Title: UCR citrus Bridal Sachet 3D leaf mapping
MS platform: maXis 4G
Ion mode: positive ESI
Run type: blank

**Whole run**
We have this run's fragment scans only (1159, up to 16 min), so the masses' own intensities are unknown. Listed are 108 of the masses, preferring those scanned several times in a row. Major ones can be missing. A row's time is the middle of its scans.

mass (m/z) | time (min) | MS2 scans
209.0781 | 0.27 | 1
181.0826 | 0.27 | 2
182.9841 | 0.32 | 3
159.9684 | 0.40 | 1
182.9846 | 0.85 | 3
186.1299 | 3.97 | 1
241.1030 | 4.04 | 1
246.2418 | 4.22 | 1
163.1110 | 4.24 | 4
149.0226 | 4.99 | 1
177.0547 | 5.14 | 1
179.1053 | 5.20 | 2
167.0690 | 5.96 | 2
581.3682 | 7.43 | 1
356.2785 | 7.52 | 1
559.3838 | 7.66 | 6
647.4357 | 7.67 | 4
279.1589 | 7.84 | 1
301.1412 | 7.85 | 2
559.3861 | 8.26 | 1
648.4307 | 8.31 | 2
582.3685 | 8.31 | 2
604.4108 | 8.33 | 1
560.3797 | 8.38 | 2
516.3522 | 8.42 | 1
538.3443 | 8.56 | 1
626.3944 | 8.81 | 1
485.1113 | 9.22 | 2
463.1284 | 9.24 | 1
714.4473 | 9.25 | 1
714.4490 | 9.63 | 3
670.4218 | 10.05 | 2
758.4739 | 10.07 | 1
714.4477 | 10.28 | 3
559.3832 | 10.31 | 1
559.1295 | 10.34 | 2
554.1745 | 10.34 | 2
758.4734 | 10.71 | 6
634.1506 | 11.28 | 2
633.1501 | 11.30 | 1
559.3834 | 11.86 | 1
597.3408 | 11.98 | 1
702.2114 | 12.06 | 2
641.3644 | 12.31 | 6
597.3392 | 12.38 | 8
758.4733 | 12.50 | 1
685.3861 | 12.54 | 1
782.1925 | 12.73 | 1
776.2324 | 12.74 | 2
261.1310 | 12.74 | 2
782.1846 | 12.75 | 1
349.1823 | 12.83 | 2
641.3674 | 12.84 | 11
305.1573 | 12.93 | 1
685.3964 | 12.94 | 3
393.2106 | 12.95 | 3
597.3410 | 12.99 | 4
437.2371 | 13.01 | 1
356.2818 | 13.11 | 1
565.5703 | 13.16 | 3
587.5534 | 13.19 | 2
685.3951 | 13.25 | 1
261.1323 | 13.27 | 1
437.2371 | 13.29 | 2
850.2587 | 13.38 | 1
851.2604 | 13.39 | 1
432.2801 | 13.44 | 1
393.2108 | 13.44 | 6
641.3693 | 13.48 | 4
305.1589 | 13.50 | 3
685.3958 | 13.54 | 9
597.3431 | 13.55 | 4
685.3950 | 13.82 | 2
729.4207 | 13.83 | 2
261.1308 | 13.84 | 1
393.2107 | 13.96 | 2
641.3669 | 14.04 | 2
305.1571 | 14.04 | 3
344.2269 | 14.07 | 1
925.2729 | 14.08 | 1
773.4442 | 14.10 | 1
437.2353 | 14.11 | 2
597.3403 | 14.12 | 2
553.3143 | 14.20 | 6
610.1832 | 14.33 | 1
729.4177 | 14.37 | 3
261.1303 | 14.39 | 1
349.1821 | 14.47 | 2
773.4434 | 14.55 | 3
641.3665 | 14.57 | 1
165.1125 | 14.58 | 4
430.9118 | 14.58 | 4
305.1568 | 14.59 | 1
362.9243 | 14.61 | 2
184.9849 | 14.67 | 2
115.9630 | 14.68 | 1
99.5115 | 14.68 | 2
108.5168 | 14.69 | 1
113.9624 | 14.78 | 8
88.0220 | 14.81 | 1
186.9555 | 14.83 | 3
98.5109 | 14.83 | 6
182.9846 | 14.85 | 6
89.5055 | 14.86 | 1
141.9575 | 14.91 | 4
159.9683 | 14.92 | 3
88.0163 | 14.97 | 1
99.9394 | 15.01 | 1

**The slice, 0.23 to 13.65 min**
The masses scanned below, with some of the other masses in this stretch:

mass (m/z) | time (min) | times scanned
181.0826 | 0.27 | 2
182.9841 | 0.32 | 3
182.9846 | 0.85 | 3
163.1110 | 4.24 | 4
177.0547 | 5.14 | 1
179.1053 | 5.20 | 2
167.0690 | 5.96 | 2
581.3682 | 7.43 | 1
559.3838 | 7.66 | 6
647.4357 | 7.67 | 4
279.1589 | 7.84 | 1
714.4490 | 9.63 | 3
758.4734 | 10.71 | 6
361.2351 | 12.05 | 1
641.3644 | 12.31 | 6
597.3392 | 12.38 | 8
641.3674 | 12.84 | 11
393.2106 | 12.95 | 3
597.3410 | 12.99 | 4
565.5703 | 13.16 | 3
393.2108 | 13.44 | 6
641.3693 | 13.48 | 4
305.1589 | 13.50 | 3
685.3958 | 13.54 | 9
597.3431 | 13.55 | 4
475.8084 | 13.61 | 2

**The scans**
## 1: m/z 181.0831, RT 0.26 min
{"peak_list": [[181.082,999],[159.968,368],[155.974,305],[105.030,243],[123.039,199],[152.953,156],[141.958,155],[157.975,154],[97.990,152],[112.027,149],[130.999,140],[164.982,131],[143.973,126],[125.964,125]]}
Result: Likely inorganic or metal-containing ion. A better scan would help confirm this. Confidence 0.78.

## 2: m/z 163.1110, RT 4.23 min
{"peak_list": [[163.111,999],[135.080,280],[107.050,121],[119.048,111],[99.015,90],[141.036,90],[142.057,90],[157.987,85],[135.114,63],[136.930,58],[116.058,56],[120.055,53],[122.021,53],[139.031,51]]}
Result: The ion is C11H15O+. A better scan would help confirm this.

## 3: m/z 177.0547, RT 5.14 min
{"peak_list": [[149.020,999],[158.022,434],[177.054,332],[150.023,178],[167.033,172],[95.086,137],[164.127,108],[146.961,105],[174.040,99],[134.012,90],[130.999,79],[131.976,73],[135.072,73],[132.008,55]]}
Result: The ion is C10H9O3+. A better scan would help confirm this. Some main peaks are unassigned, so the spectrum may be mixed.

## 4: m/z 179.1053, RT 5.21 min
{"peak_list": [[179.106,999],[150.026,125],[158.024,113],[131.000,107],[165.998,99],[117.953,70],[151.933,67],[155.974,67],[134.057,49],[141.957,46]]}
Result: Tentative composition C11H15O2+. A better scan would help confirm this.

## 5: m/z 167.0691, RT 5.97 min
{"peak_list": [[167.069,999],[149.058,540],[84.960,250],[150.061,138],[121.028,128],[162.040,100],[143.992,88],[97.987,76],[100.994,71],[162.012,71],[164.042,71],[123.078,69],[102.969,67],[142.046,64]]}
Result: Tentative composition C9H11O3+. A better scan would help confirm this.

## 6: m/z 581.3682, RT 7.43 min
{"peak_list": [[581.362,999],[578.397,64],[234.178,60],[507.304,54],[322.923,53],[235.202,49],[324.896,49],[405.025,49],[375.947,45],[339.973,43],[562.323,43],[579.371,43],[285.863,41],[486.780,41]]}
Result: The ion is C30H54NaO9+. This ion alone may not settle the call.

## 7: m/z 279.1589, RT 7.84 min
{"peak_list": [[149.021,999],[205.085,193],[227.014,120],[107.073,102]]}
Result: Tentatively Dibutyl phthalate, CCCCOC(=O)c1ccccc1C(=O)OCCCC or a related isomer (C16H22O4, [M+H]+). Confidence 0.63. Likely class: Benzene and substituted derivatives.
Assigned peaks: 149.021 C8H5O3+ (loss of C8H18O) | 205.085 C12H13O3+ (loss of C4H10O)
Chance of each structure for C16H22O4 [M+H]+: 32% Dibutyl phthalate, CCCCOC(=O)c1ccccc1C(=O)OCCCC | 5% Diisobutyl phthalate, CC(C)COC(=O)c1ccccc1C(=O)OCC(C)C | 5% Octyl hydrogen phthalate, CCCCCCCCOC(=O)c1ccccc1C(=O)O | 4% Butyl isobutyl phthalate, CCCCOC(=O)c1ccccc1C(=O)OCC(C)C | 54% none of these

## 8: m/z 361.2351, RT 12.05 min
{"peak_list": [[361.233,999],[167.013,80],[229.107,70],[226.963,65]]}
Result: The ion is C20H34NaO4+. This ion alone may not settle the call.

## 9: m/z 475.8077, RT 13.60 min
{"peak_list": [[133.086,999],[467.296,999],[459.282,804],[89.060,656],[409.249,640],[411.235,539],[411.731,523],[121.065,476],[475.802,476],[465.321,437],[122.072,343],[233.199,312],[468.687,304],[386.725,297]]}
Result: Low-mass fragments fit 89.060 C4H9O2+. Often a marker: 89.060 (polyethylene glycol unit); isomers are possible. No formula scored well. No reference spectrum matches.

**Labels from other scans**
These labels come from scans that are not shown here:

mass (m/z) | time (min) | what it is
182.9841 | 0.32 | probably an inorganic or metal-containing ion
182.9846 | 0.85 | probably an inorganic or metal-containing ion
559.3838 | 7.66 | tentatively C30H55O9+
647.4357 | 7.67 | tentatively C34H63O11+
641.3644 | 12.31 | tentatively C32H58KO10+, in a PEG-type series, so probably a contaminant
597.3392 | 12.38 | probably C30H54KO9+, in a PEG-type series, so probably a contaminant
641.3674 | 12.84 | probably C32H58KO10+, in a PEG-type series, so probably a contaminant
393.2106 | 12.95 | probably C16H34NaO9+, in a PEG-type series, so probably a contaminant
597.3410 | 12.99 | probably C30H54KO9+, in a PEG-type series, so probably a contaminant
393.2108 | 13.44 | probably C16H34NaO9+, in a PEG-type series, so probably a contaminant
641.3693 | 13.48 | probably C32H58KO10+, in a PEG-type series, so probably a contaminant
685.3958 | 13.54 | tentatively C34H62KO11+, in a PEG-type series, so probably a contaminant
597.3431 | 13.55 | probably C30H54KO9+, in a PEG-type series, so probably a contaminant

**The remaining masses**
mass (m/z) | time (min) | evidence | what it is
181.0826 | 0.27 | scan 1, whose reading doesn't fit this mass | unknown
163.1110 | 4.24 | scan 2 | probably C11H15O+
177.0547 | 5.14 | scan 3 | probably C10H9O3+ (the spectrum may be mixed)
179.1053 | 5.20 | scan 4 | tentatively C11H15O2+
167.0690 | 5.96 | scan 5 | tentatively C9H11O3+
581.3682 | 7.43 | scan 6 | probably C30H54NaO9+
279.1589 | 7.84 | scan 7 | tentatively Dibutyl phthalate or an isomer, C16H22O4 [M+H]+, usually a lab contaminant
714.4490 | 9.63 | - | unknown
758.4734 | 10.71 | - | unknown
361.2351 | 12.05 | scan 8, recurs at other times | probably C20H34NaO4+ (perhaps background, or a peak's tail)
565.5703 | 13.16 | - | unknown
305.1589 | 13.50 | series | likely a PEG-type polymer or detergent, in a series with steps of C2H4O
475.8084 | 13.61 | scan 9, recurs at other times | unknown (perhaps background, or a peak's tail)